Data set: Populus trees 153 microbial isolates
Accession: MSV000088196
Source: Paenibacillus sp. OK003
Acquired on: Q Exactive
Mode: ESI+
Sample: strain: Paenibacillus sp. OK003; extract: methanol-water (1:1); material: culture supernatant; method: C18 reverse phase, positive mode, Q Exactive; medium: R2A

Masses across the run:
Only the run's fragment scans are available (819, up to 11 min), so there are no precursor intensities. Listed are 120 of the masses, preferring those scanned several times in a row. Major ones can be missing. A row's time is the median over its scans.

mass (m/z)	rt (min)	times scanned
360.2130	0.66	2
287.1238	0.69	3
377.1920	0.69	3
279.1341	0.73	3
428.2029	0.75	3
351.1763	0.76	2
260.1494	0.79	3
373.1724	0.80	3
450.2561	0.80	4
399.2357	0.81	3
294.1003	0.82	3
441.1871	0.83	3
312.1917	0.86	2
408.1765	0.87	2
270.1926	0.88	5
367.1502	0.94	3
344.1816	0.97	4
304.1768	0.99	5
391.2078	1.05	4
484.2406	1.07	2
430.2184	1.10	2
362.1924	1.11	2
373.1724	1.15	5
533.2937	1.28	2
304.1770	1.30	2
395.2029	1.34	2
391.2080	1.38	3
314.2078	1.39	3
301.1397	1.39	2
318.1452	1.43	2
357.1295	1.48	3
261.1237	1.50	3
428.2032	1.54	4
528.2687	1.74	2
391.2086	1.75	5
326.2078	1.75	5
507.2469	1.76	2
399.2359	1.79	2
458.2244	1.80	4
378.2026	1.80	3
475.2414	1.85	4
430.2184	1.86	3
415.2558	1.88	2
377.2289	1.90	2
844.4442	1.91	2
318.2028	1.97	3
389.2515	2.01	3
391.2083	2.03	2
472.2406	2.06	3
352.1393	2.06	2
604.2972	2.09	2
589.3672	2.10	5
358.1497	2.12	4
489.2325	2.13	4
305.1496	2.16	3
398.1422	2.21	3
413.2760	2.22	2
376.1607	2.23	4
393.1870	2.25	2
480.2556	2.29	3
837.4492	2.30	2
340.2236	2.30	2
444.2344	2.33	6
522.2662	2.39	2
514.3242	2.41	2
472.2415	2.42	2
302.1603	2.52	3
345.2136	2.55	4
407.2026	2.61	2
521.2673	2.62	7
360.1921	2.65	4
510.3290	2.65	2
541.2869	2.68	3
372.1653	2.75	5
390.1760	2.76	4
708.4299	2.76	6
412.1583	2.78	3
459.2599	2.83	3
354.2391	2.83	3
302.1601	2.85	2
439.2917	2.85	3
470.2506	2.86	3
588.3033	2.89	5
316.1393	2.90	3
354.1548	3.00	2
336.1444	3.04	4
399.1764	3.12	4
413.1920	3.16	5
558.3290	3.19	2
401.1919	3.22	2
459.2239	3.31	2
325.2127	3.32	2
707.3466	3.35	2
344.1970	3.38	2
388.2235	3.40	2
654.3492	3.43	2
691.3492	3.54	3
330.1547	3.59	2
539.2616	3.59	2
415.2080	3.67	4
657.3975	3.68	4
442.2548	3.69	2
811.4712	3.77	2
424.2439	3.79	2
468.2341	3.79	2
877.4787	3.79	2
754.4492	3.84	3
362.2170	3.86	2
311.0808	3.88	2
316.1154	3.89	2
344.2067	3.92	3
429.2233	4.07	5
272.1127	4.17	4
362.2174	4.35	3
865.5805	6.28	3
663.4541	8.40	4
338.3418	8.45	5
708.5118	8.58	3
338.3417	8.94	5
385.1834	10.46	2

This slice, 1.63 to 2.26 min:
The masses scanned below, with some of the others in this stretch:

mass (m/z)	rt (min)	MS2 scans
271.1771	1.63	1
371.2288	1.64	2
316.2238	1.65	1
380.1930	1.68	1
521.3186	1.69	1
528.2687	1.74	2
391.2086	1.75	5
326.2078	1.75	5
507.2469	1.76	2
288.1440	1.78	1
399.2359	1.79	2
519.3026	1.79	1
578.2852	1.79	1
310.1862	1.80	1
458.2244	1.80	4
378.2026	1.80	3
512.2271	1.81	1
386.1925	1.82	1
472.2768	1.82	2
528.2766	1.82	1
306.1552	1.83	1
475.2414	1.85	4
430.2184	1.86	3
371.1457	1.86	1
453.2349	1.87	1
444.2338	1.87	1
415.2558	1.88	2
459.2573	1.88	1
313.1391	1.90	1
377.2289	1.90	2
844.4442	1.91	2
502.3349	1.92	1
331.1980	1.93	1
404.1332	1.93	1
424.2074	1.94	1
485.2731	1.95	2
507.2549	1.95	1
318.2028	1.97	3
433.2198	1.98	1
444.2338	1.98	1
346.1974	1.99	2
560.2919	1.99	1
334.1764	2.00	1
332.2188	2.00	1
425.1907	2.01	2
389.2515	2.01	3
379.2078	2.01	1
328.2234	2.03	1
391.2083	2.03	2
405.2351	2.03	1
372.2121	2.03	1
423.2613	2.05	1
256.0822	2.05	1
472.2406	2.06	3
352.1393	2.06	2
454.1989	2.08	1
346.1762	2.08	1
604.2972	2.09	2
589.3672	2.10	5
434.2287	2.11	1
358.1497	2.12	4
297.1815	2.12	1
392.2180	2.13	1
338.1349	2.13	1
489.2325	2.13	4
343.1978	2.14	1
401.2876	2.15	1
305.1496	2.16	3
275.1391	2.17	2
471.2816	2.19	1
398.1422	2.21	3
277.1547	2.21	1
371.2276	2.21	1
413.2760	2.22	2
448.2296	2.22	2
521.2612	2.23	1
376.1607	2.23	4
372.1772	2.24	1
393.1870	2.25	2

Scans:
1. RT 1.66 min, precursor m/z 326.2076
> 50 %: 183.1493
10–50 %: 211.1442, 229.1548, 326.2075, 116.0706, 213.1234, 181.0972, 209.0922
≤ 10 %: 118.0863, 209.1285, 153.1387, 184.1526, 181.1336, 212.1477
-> Likely formula C16H27N3O4 ([M+H]+, ion C16H28N3O4+). Likely class: Polypeptides.
Candidates for C16H27N3O4 [M+H]+, with the chance of each: Pro-Ile-Pro, CCC(C)C(NC(=O)C1CCCN1)C(=O)N1CCCC1C(=O)O: 0.20; Pro-Pro-Ile, CCC(C)C(NC(=O)C1CCCN1C(=O)C1CCCN1)C(=O)O: 0.11; Pro-Leu-Pro, CC(C)CC(NC(=O)C1CCCN1)C(=O)N1CCCC1C(=O)O: 0.08; Pro-Pro-Leu, CC(C)CC(NC(=O)C1CCCN1C(=O)C1CCCN1)C(=O)O: 0.05; something else: 0.56
Peaks: 116.0706 = C5H10NO2+; 118.0863 = C5H12NO2+; 153.1387 = C9H17N2+ (C7H11NO4 lost); 181.0972 = C9H13N2O2+ (C7H15NO2 lost); 181.1336 = C10H17N2O+ (C6H11NO3 lost); 183.1493 = C10H19N2O+ (C6H9NO3 lost); 209.0922 = C10H13N2O3+ (C6H15NO lost); 209.1285 = C11H17N2O2+ (C5H11NO2 lost); 211.1442 = C11H19N2O2+ (C5H9NO2 lost); 213.1234 = C10H17N2O3+ (C6H11NO lost); 229.1548 = C11H21N2O3+ (C5H7NO lost); 326.2075 = precursor

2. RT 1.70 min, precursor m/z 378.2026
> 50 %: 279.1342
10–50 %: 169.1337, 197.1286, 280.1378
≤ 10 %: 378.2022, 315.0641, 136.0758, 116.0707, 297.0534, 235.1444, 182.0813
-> Tentatively Val-Pro-Tyr, CC(C)C(N)C(=O)N1CCCC1C(=O)NC(Cc1ccc(O)cc1)C(=O)O or a related isomer (C19H27N3O5, [M+H]+). Likely class: Carboxylic acids and derivatives.
Peaks: 116.0707 = C5H10NO2+; 136.0758 = C8H10NO+; 169.1337 = C9H17N2O+; 197.1286 = C10H17N2O2+ (C9H11NO3 lost); 279.1342 = C14H19N2O4+ (C5H9NO lost); 378.2022 = precursor

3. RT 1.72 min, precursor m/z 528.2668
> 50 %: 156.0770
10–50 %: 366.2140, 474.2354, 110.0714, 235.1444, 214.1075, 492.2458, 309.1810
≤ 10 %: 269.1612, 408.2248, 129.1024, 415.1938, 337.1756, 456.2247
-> Likely formula C23H37N5O9 ([M+H]+, ion C23H38N5O9+).
Peaks: 110.0714 = C5H8N3+; 156.0770 = C6H10N3O2+; 214.1075 = C10H16NO4+; 235.1444 = C13H19N2O2+; 269.1612 = C12H21N4O3+; 309.1810 = C16H25N2O4+; 337.1756 = C17H25N2O5+ (C6H13N3O4 lost); 366.2140 = C17H28N5O4+ (C6H10O5 lost); 474.2354 = C23H32N5O6+ (3 H2O lost); 492.2458 = C23H34N5O7+ (2 H2O lost)

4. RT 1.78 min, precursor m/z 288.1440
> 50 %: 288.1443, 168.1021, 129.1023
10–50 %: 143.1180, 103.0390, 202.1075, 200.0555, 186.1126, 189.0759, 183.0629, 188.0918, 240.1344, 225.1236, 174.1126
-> Likely formula C13H21NO6 ([M+H]+, ion C13H22NO6+). Likely class: Carboxylic acids and derivatives.
Peaks: 103.0390 = C4H7O3+ (C9H15NO3 lost); 168.1021 = C9H14NO2+ (C4H8O4 lost); 174.1126 = C8H16NO3+ (C5H6O3 lost); 186.1126 = C9H16NO3+ (C4H6O3 lost); 188.0918 = C8H14NO4+ (C5H8O2 lost); 189.0759 = C8H13O5+ (C5H9NO lost); 200.0555 = C8H10NO5+ (C5H12O lost); 202.1075 = C9H16NO4+ (C4H6O2 lost); 288.1443 = precursor

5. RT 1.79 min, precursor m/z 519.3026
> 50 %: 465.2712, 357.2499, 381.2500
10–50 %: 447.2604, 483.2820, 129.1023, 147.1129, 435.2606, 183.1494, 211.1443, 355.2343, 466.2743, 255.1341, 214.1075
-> Likely formula C23H42N4O9 ([M+H]+, ion C23H43N4O9+).
Peaks: 147.1129 = C6H15N2O2+; 183.1494 = C10H19N2O+; 211.1443 = C11H19N2O2+; 214.1075 = C10H16NO4+; 255.1341 = C12H19N2O4+; 357.2499 = C17H33N4O4+ (C6H10O5 lost); 465.2712 = C23H37N4O6+ (3 H2O lost); 483.2820 = C23H39N4O7+ (2 H2O lost)

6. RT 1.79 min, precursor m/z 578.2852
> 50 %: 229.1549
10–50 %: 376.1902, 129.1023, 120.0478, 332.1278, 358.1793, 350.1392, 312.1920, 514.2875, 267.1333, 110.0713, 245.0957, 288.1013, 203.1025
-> Ion formula probably C24H44N5O9S+.
Peaks: 110.0713 = C5H8N3+; 120.0478 = C4H10NOS+; 203.1025 = C8H15N2O4+; 229.1549 = C11H21N2O3+; 267.1333 = C13H19N2O4+; 312.1920 = C15H26N3O4+; 332.1278 = C13H22N3O5S+; 350.1392 = C13H24N3O6S+; 358.1793 = C16H28N3O4S+; 376.1902 = C16H30N3O5S+; 514.2875 = C23H40N5O8+ (CH4OS lost)

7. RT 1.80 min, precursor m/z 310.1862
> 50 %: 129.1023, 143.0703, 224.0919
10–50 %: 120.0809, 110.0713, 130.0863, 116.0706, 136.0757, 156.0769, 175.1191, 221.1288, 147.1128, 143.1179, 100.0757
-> Small ions: 156.0769 C6H10N3O2+, 147.1128 C6H15N2O2+, 143.1179 C7H15N2O+, 130.0863 C6H12NO2+, 116.0706 C5H10NO2+, 110.0713 C5H8N3+, 100.0757 C5H10NO+. Often a marker: 110.0713 (histidine immonium); isomers are possible. Formula: undetermined. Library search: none.

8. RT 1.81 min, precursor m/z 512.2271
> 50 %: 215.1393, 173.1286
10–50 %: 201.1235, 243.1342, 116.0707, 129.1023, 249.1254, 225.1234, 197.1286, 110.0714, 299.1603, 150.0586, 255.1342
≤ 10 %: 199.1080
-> Likely formula C20H37N3O10S ([M+H]+, ion C20H38N3O10S+).
Peaks: 110.0714 = C5H8N3+; 116.0707 = C5H10NO2+; 150.0586 = C5H12NO2S+; 173.1286 = C8H17N2O2+; 197.1286 = C10H17N2O2+; 199.1080 = C9H15N2O3+; 201.1235 = C9H17N2O3+; 215.1393 = C10H19N2O3+; 225.1234 = C11H17N2O3+; 243.1342 = C11H19N2O4+; 249.1254 = C16H15N3+•; 255.1342 = C12H19N2O4+; 299.1603 = C14H23N2O5+

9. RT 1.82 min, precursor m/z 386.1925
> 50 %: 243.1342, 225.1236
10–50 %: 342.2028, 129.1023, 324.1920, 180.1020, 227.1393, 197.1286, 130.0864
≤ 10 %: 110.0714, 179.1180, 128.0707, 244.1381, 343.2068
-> Likely formula C17H27N3O7 ([M+H]+, ion C17H28N3O7+).
Peaks: 110.0714 = C5H8N3+; 128.0707 = C6H10NO2+; 130.0864 = C6H12NO2+; 179.1180 = C10H15N2O+; 180.1020 = C10H14NO2+; 197.1286 = C10H17N2O2+ (C7H11NO5 lost); 225.1236 = C11H17N2O3+ (C6H11NO4 lost); 227.1393 = C11H19N2O3+ (C6H9NO4 lost); 243.1342 = C11H19N2O4+ (C6H9NO3 lost); 324.1920 = C16H26N3O4+ (CH2O3 lost); 342.2028 = C16H28N3O5+ (CO2 lost)

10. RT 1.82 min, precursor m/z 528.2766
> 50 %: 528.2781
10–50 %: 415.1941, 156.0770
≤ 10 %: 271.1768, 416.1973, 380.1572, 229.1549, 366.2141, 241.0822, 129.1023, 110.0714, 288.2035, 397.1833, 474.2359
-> Ion formula probably C22H38N7O8+. A better scan would help confirm this.
Peaks: 110.0714 = C5H8N3+; 156.0770 = C6H10N3O2+; 229.1549 = C11H21N2O3+; 241.0822 = C10H13N2O5+; 271.1768 = C12H23N4O3+; 288.2035 = C12H26N5O3+; 366.2141 = C17H28N5O4+ (C5H10N2O4 lost); 380.1572 = C16H22N5O6+ (C6H16N2O2 lost); 397.1833 = C16H25N6O6+ (C6H13NO2 lost); 415.1941 = C16H27N6O7+ (C6H11NO lost); 528.2781 = precursor

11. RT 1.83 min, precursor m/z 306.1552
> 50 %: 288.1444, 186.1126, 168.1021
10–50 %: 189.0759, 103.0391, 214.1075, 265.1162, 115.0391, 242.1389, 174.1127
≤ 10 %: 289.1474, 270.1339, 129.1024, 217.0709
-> Likely formula C13H23NO7 ([M+H]+, ion C13H24NO7+).
Peaks: 103.0391 = C4H7O3+; 115.0391 = C5H7O3+ (C8H17NO4 lost); 168.1021 = C9H14NO2+ (C4H10O5 lost); 174.1127 = C8H16NO3+ (C5H8O4 lost); 186.1126 = C9H16NO3+ (C4H8O4 lost); 189.0759 = C8H13O5+ (C5H11NO2 lost); 214.1075 = C10H16NO4+ (C3H8O3 lost); 217.0709 = C9H13O6+ (C4H11NO lost); 242.1389 = C12H20NO4+ (CH2O2 + H2O lost); 270.1339 = C13H20NO5+ (2 H2O lost); 288.1444 = C13H22NO6+ (H2O lost)

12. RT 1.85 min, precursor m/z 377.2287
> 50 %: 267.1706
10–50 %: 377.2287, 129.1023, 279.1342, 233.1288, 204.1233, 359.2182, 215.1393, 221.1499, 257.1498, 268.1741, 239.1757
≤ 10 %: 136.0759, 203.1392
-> Likely formula C17H32N2O7 ([M+H]+, ion C17H33N2O7+).
Peaks: 136.0759 = C8H10NO+; 203.1392 = C9H19N2O3+ (C8H14O4 lost); 204.1233 = C9H18NO4+ (C8H15NO3 lost); 215.1393 = C10H19N2O3+ (C7H14O4 lost); 221.1499 = C9H21N2O4+ (C8H12O3 lost); 239.1757 = C13H23N2O2+ (C4H10O5 lost); 257.1498 = C12H21N2O4+ (C5H12O3 lost); 267.1706 = C14H23N2O3+; 279.1342 = C14H19N2O4+; 359.2182 = C17H31N2O6+ (H2O lost); 377.2287 = precursor

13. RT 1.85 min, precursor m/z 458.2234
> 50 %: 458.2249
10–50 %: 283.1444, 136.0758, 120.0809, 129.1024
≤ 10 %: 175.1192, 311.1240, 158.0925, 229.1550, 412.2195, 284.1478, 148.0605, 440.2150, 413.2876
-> Likely formula C19H31N5O8 ([M+H]+, ion C19H32N5O8+). A better scan would help confirm this.
Peaks: 136.0758 = C8H10NO+; 148.0605 = C5H10NO4+; 158.0925 = C6H12N3O2+; 175.1192 = C6H15N4O2+; 229.1550 = C11H21N2O3+; 283.1444 = C17H19N2O2+; 311.1240 = C14H19N2O6+ (C5H13N3O2 lost); 412.2195 = C18H30N5O6+ (CH2O2 lost); 440.2150 = C19H30N5O7+ (H2O lost); 458.2249 = precursor

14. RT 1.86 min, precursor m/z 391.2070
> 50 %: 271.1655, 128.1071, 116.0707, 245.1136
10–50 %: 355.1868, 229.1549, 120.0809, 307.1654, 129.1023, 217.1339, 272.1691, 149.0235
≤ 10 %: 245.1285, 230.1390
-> Likely formula C17H30N2O8 ([M+H]+, ion C17H31N2O8+). Likely class: Carboxylic acids and derivatives. A better scan would help confirm this.
Peaks: 116.0707 = C5H10NO2+; 128.1071 = C7H14NO+; 149.0235 = C8H5O3+; 229.1549 = C11H21N2O3+ (C6H10O5 lost); 230.1390 = C11H20NO4+ (C6H11NO4 lost); 245.1136 = C10H17N2O5+ (C7H14O3 lost); 245.1285 = C14H17N2O2+; 271.1655 = C13H23N2O4+ (C4H8O4 lost); 307.1654 = C16H23N2O4+; 355.1868 = C17H27N2O6+ (2 H2O lost)

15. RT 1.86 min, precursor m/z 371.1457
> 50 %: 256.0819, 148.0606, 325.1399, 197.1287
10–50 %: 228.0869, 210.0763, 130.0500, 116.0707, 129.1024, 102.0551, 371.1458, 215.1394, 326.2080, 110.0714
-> Likely formula C16H22N2O8 ([M+H]+, ion C16H23N2O8+). Likely class: Carboxylic acids and derivatives.
Peaks: 102.0551 = C4H8NO2+; 116.0707 = C5H10NO2+; 130.0500 = C5H8NO3+; 148.0606 = C5H10NO4+; 197.1287 = C10H17N2O2+ (C6H6O6 lost); 210.0763 = C10H12NO4+ (C6H11NO4 lost); 215.1394 = C10H19N2O3+ (C6H4O5 lost); 228.0869 = C10H14NO5+ (C6H9NO3 lost); 256.0819 = C11H14NO6+ (C5H9NO2 lost); 325.1399 = C15H21N2O6+ (CH2O2 lost); 371.1458 = precursor

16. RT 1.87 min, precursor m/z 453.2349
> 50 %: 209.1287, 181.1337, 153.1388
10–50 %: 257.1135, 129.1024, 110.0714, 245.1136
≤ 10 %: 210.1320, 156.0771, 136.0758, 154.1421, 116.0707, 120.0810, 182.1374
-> Likely formula C21H32N4O7 ([M+H]+, ion C21H33N4O7+).
Peaks: 110.0714 = C5H8N3+; 116.0707 = C5H10NO2+; 136.0758 = C8H10NO+; 153.1388 = C9H17N2+; 156.0771 = C6H10N3O2+; 181.1337 = C10H17N2O+; 209.1287 = C11H17N2O2+; 245.1136 = C10H17N2O5+; 257.1135 = C11H17N2O5+ (C10H16N2O2 lost)

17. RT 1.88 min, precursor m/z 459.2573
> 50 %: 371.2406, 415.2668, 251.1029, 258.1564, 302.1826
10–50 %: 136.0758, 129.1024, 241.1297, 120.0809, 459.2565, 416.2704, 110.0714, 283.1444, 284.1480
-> Neutral losses: CO2 to 415.2668. Small ions: 136.0758 C8H10NO+, 110.0714 C5H8N3+. Often a marker: 136.0758 (tyrosine immonium); isomers are possible. Formula candidates: C19H35N6O7+, score 0.09. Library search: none.

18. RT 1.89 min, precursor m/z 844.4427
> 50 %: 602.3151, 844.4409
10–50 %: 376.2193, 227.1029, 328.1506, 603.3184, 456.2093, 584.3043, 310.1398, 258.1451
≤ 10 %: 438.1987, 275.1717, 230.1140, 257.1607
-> Ion formula probably C36H62N9O14+.
Peaks: 227.1029 = C10H15N2O4+; 230.1140 = C9H16N3O4+; 257.1607 = C11H21N4O3+; 258.1451 = C11H20N3O4+; 275.1717 = C11H23N4O4+; 310.1398 = C14H20N3O5+; 328.1506 = C14H22N3O6+; 844.4409 = precursor

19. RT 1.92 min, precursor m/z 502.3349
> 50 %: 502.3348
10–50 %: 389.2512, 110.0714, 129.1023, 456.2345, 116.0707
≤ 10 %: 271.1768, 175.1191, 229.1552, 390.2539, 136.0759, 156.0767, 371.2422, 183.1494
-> Likely formula C22H43N7O6 ([M+H]+, ion C22H44N7O6+).
Peaks: 110.0714 = C5H8N3+; 116.0707 = C5H10NO2+; 136.0759 = C8H10NO+; 156.0767 = C6H10N3O2+; 175.1191 = C6H15N4O2+; 183.1494 = C10H19N2O+; 229.1552 = C11H21N2O3+; 271.1768 = C12H23N4O3+; 389.2512 = C16H33N6O5+ (C6H11NO lost); 502.3348 = precursor

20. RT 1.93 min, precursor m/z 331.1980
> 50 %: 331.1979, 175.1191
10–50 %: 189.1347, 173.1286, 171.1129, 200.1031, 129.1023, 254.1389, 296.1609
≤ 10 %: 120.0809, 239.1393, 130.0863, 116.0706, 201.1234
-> Likely formula C14H26N4O5 ([M+H]+, ion C14H27N4O5+).
Peaks: 116.0706 = C5H10NO2+; 130.0863 = C6H12NO2+; 171.1129 = C8H15N2O2+ (C6H12N2O3 lost); 173.1286 = C8H17N2O2+ (C6H10N2O3 lost); 175.1191 = C6H15N4O2+ (C8H12O3 lost); 189.1347 = C7H17N4O2+ (C7H10O3 lost); 200.1031 = C8H14N3O3+ (C6H13NO2 lost); 201.1234 = C9H17N2O3+ (C5H10N2O2 lost); 239.1393 = C12H19N2O3+ (C2H8N2O2 lost); 254.1389 = C13H20NO4+ (CH7N3O lost); 296.1609 = C14H22N3O4+ (H2O + NH3 lost); 331.1979 = precursor

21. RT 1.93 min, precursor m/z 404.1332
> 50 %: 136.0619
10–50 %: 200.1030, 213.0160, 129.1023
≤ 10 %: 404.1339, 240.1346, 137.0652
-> Likely formula C14H22N5O7P ([M+H]+, ion C14H23N5O7P+). Likely class: Purine nucleotides.
Candidates for C14H22N5O7P [M+H]+, with the chance of each: CCCCOC1C(OP(=O)(O)O)C(CO)OC1n1cnc2c(N)ncnc21 (in silico): 0.07; B-Factor, CCCCOP(=O)(O)OC1C(CO)OC(n2cnc3c(N)ncnc32)C1O: 0.06; CCCCOP(=O)(O)OC1C(O)C(CO)OC1n1cnc2c(N)ncnc21 (in silico): 0.03; something else: 0.84
Peaks: 136.0619 = C5H6N5+; 200.1030 = C8H14N3O3+; 213.0160 = C5H10O7P+ (C9H13N5 lost); 240.1346 = C11H18N3O3+ (C3H5N2O4P lost); 404.1339 = precursor

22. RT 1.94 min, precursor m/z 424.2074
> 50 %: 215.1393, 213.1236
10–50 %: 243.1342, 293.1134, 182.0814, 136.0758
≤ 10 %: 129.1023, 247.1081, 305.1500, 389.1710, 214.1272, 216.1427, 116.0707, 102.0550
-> Tentatively Ile-Tyr-Glu, CCC(C)C(N)C(=O)NC(Cc1ccc(O)cc1)C(=O)NC(CCC(=O)O)C(=O)O or a related isomer (C20H29N3O7, [M+H]+).
Peaks: 102.0550 = C4H8NO2+; 116.0707 = C5H10NO2+; 136.0758 = C8H10NO+; 182.0814 = C9H12NO3+; 213.1236 = C10H17N2O3+; 215.1393 = C10H19N2O3+; 243.1342 = C11H19N2O4+ (C9H11NO3 lost); 247.1081 = C13H15N2O3+ (C7H15NO4 lost); 293.1134 = C14H17N2O5+ (C6H13NO2 lost); 305.1500 = C16H21N2O4+ (C4H9NO3 lost); 389.1710 = C20H25N2O6+ (H2O + NH3 lost)

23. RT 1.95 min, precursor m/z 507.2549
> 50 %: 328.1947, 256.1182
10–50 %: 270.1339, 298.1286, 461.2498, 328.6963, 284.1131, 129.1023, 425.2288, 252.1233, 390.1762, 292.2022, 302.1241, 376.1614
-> Ion formula probably C22H39N2O11+.
Peaks: 252.1233 = C13H18NO4+; 256.1182 = C12H18NO5+; 270.1339 = C13H20NO5+; 284.1131 = C13H18NO6+; 298.1286 = C14H20NO6+; 302.1241 = C13H20NO7+; 376.1614 = C16H26NO9+ (C6H13NO2 lost); 390.1762 = C17H28NO9+ (C5H11NO2 lost); 425.2288 = C21H33N2O7+; 461.2498 = C21H37N2O9+ (CH2O2 lost)

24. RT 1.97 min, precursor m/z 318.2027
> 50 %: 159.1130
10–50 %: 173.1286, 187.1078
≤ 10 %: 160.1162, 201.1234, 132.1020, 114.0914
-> Likely formula C14H27N3O5 ([M+H]+, ion C14H28N3O5+). Likely class: Carboxylic acids and derivatives.
Candidates for C14H27N3O5 [M+H]+, with the chance of each: Ser-Val-Leu, CC(C)CC(NC(=O)C(NC(=O)C(N)CO)C(C)C)C(=O)O: 0.25; Ser-Val-Ile, CCC(C)C(NC(=O)C(NC(=O)C(N)CO)C(C)C)C(=O)O: 0.12; something else: 0.63
Peaks: 132.1020 = C6H14NO2+ (C8H14N2O3 lost); 159.1130 = C7H15N2O2+ (C7H13NO3 lost); 173.1286 = C8H17N2O2+ (C6H11NO3 lost); 187.1078 = C8H15N2O3+ (C6H13NO2 lost); 201.1234 = C9H17N2O3+ (C5H11NO2 lost)

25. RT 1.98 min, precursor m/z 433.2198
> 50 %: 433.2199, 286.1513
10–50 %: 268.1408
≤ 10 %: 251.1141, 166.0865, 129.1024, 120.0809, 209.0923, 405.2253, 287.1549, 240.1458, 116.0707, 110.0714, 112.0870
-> Likely formula C20H28N6O5 ([M+H]+, ion C20H29N6O5+). Likely class: Polypeptides.
Peaks: 116.0707 = C5H10NO2+; 166.0865 = C9H12NO2+; 209.0923 = C10H13N2O3+; 240.1458 = C10H18N5O2+ (C10H11NO3 lost); 251.1141 = C11H15N4O3+ (C9H14N2O2 lost); 268.1408 = C11H18N5O3+ (C9H11NO2 lost); 286.1513 = C11H20N5O4+ (C9H9NO lost); 405.2253 = C19H29N6O4+ (CO lost); 433.2199 = precursor

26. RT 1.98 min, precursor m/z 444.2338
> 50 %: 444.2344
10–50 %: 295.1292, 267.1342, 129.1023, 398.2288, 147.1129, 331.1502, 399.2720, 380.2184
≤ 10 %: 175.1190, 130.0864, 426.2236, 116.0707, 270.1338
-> Likely formula C20H33N3O8 ([M+H]+, ion C20H34N3O8+).
Peaks: 116.0707 = C5H10NO2+; 130.0864 = C6H12NO2+; 147.1129 = C6H15N2O2+; 267.1342 = C13H19N2O4+ (C7H15NO4 lost); 270.1338 = C13H20NO5+ (C7H14N2O3 lost); 295.1292 = C14H19N2O5+ (C6H15NO3 lost); 331.1502 = C14H23N2O7+ (C6H11NO lost); 380.2184 = C19H30N3O5+ (CH2O2 + H2O lost); 398.2288 = C19H32N3O6+ (CH2O2 lost); 426.2236 = C20H32N3O7+ (H2O lost); 444.2344 = precursor

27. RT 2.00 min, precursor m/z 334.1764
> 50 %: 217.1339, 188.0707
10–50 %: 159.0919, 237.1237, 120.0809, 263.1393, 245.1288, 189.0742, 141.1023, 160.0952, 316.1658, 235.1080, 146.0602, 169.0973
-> Likely formula C17H23N3O4 ([M+H]+, ion C17H24N3O4+).
Candidates for C17H23N3O4 [M+H]+, with the chance of each: Pro-Phe-Ala, CC(NC(=O)C(Cc1ccccc1)NC(=O)C1CCCN1)C(=O)O: 0.29; something else: 0.71
Peaks: 141.1023 = C7H13N2O+ (C10H11NO3 lost); 146.0602 = C9H8NO+ (C8H16N2O3 lost); 159.0919 = C10H11N2+ (C7H13NO4 lost); 169.0973 = C8H13N2O2+ (C9H11NO2 lost); 188.0707 = C11H10NO2+ (C6H14N2O2 lost); 217.1339 = C13H17N2O+ (C4H7NO3 lost); 235.1080 = C12H15N2O3+ (C5H9NO lost); 237.1237 = C12H17N2O3+ (C5H7NO lost); 245.1288 = C14H17N2O2+ (C3H7NO2 lost); 263.1393 = C14H19N2O3+ (C3H5NO lost); 316.1658 = C17H22N3O3+ (H2O lost)

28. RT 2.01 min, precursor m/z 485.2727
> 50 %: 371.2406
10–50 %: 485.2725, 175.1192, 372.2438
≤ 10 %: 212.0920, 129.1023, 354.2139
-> Ion formula probably C21H37N6O7+.
Peaks: 175.1192 = C6H15N4O2+; 212.0920 = C10H14NO4+; 354.2139 = C16H28N5O4+ (C5H9NO3 lost); 371.2406 = C16H31N6O4+ (C5H6O3 lost); 485.2725 = precursor

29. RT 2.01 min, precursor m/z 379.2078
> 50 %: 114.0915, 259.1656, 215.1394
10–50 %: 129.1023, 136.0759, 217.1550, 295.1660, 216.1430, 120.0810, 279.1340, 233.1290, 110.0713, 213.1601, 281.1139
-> Ion formula probably C16H31N2O8+.
Peaks: 114.0915 = C6H12NO+; 136.0759 = C8H10NO+; 213.1601 = C11H21N2O2+ (C5H10O6 lost); 215.1394 = C10H19N2O3+ (C6H12O5 lost); 217.1550 = C10H21N2O3+ (C6H10O5 lost); 233.1290 = C13H17N2O2+; 259.1656 = C12H23N2O4+ (C4H8O4 lost); 279.1340 = C14H19N2O4+; 281.1139 = C13H17N2O5+; 295.1660 = C15H23N2O4+

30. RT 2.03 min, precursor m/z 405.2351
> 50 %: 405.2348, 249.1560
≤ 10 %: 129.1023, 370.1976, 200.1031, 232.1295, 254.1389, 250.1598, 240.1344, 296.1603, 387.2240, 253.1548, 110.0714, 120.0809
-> Likely formula C17H32N4O7 ([M+H]+, ion C17H33N4O7+).
Peaks: 110.0714 = C5H8N3+; 200.1031 = C8H14N3O3+; 232.1295 = C9H18N3O4+ (C8H15NO3 lost); 240.1344 = C11H18N3O3+ (C6H15NO4 lost); 249.1560 = C9H21N4O4+ (C8H12O3 lost); 253.1548 = C13H21N2O3+ (C4H12N2O4 lost); 254.1389 = C13H20NO4+ (C4H13N3O3 lost); 296.1603 = C14H22N3O4+; 370.1976 = C17H28N3O6+ (H2O + NH3 lost); 387.2240 = C17H31N4O6+ (H2O lost); 405.2348 = precursor

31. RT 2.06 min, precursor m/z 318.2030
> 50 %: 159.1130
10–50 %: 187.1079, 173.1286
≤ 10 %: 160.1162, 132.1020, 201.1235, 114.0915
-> Likely formula C14H27N3O5 ([M+H]+, ion C14H28N3O5+). Likely class: Carboxylic acids and derivatives.
Candidates for C14H27N3O5 [M+H]+, with the chance of each: Ser-Val-Leu, CC(C)CC(NC(=O)C(NC(=O)C(N)CO)C(C)C)C(=O)O: 0.25; Ser-Val-Ile, CCC(C)C(NC(=O)C(NC(=O)C(N)CO)C(C)C)C(=O)O: 0.12; something else: 0.63
Peaks: 132.1020 = C6H14NO2+ (C8H14N2O3 lost); 159.1130 = C7H15N2O2+ (C7H13NO3 lost); 173.1286 = C8H17N2O2+ (C6H11NO3 lost); 187.1079 = C8H15N2O3+ (C6H13NO2 lost); 201.1235 = C9H17N2O3+ (C5H11NO2 lost)

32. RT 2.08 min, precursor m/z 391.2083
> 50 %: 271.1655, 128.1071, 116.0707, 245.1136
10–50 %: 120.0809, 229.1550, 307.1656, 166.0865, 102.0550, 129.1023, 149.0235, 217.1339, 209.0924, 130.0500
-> Likely formula C17H30N2O8 ([M+H]+, ion C17H31N2O8+). A better scan would help confirm this.
Peaks: 102.0550 = C4H8NO2+; 116.0707 = C5H10NO2+; 128.1071 = C7H14NO+; 130.0500 = C5H8NO3+; 149.0235 = C8H5O3+; 166.0865 = C9H12NO2+; 209.0924 = C10H13N2O3+; 229.1550 = C11H21N2O3+ (C6H10O5 lost); 245.1136 = C10H17N2O5+ (C7H14O3 lost); 271.1655 = C13H23N2O4+ (C4H8O4 lost); 307.1656 = C16H23N2O4+

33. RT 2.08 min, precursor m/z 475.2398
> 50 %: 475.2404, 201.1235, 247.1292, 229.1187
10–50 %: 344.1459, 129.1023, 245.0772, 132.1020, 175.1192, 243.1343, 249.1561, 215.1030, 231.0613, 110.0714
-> Likely formula C20H34N4O9 ([M+H]+, ion C20H35N4O9+).
Peaks: 110.0714 = C5H8N3+; 132.1020 = C6H14NO2+; 175.1192 = C6H15N4O2+; 201.1235 = C9H17N2O3+; 215.1030 = C9H15N2O4+; 229.1187 = C10H17N2O4+; 231.0613 = C8H11N2O6+; 243.1343 = C11H19N2O4+; 245.0772 = C9H13N2O6+; 247.1292 = C10H19N2O5+; 249.1561 = C9H21N4O4+; 344.1459 = C14H22N3O7+ (C6H13NO2 lost); 475.2404 = precursor

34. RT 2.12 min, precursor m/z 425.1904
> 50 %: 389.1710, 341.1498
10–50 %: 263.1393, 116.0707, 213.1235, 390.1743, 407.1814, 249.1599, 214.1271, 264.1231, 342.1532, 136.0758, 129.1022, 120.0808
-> Likely formula C20H28N2O8 ([M+H]+, ion C20H29N2O8+). Likely class: Carboxylic acids and derivatives.
Candidates for C20H28N2O8 [M+H]+, with the chance of each: O=C(CNC(Cc1ccccc1)C(=O)N1CCCC1C(=O)O)C(O)C(O)C(O)CO (in silico): 0.16; O=C(O)C1CCCN1C(=O)C(Cc1ccccc1)NCC1(O)OC(CO)C(O)C1O (in silico): 0.03; something else: 0.81
Peaks: 116.0707 = C5H10NO2+; 136.0758 = C8H10NO+; 213.1235 = C10H17N2O3+; 249.1599 = C14H21N2O2+ (C6H8O6 lost); 263.1393 = C14H19N2O3+ (C6H10O5 lost); 264.1231 = C14H18NO4+ (C6H11NO4 lost); 341.1498 = C19H21N2O4+; 389.1710 = C20H25N2O6+ (2 H2O lost); 407.1814 = C20H27N2O7+ (H2O lost)

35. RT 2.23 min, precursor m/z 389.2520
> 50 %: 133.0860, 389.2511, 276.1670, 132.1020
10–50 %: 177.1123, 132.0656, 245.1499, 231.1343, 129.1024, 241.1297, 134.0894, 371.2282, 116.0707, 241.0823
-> Ion formula probably C16H33N6O5+.
Peaks: 116.0707 = C5H10NO2+; 132.0656 = C5H10NO3+; 132.1020 = C6H14NO2+; 133.0860 = C6H13O3+; 177.1123 = C8H17O4+; 231.1343 = C10H19N2O4+ (C6H14N4O lost); 241.1297 = C10H17N4O3+ (C6H16N2O2 lost); 245.1499 = C11H21N2O4+ (C5H12N4O lost); 276.1670 = C10H22N5O4+ (C6H11NO lost); 389.2511 = precursor

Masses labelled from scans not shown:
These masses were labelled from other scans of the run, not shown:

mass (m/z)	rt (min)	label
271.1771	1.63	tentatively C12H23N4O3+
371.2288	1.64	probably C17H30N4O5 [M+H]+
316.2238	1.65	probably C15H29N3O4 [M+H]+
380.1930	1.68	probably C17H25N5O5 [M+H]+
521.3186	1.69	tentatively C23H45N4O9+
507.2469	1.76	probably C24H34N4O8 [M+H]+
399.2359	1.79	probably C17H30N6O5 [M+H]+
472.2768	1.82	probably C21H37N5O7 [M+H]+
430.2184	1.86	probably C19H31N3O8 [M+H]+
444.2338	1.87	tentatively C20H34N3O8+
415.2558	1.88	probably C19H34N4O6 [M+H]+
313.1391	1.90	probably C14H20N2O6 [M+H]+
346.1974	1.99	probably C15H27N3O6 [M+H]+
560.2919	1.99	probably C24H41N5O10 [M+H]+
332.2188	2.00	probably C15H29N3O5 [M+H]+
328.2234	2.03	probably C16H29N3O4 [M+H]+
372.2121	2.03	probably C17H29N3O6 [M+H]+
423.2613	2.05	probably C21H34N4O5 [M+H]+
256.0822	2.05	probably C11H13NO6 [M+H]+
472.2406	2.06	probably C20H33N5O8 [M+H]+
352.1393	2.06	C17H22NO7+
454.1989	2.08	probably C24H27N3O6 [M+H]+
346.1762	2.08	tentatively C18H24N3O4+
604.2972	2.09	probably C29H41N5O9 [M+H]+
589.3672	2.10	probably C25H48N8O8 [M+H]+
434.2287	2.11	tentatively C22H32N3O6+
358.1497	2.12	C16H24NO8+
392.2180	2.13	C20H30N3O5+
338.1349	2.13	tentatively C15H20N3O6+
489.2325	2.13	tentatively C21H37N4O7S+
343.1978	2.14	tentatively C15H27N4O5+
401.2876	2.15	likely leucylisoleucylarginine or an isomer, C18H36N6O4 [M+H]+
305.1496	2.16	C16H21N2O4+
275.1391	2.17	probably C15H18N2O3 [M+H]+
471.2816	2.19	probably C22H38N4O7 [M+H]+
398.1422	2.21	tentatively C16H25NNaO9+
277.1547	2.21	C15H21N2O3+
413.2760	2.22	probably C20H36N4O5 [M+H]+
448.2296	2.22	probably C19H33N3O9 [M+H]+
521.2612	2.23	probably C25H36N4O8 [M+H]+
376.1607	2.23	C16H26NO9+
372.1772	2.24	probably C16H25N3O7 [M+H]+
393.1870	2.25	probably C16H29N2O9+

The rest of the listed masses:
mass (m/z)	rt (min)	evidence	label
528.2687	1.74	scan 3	probably C23H37N5O9 [M+H]+
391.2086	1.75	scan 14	probably C17H30N2O8 [M+H]+
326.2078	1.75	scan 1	probably C16H27N3O4 [M+H]+
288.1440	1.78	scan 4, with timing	probably [M+H-H2O]+ of the molecule that gives 306.1552 (C13H23NO7)
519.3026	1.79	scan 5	probably C23H42N4O9 [M+H]+
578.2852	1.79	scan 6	tentatively C24H44N5O9S+
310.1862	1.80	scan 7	no label
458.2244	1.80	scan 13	probably C19H31N5O8 [M+H]+
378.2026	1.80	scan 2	tentatively Val-Pro-Tyr or an isomer, C19H27N3O5 [M+H]+
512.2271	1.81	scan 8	probably C20H37N3O10S [M+H]+
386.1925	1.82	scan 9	probably C17H27N3O7 [M+H]+
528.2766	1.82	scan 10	tentatively C22H38N7O8+
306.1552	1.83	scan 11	probably C13H23NO7 [M+H]+
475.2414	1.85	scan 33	probably C20H34N4O9 [M+H]+
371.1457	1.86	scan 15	probably C16H22N2O8 [M+H]+
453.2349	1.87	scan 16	probably C21H32N4O7 [M+H]+
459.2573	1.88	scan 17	no label
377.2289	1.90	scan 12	probably C17H32N2O7 [M+H]+
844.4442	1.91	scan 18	tentatively C36H62N9O14+
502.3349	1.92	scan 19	probably C22H43N7O6 [M+H]+
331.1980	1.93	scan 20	probably C14H26N4O5 [M+H]+
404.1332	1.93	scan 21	probably C14H22N5O7P [M+H]+
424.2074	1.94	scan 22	tentatively Ile-Tyr-Glu or an isomer, C20H29N3O7 [M+H]+
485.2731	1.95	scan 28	tentatively C21H37N6O7+
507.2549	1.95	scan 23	tentatively C22H39N2O11+
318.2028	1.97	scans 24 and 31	probably C14H27N3O5 [M+H]+
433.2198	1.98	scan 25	probably C20H28N6O5 [M+H]+
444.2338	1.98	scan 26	probably C20H33N3O8 [M+H]+
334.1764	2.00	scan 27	probably C17H23N3O4 [M+H]+
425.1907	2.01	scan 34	probably C20H28N2O8 [M+H]+
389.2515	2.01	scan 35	tentatively C16H33N6O5+
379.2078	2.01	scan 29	tentatively C16H31N2O8+
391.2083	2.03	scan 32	probably C17H30N2O8 [M+H]+
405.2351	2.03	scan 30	probably C17H32N4O7 [M+H]+
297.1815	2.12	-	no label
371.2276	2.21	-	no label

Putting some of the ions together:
- At 1.83 min, 2 masses probably come from one molecule, C13H23NO7: 306.1552 [M+H]+ and 288.1440 [M+H-H2O]+.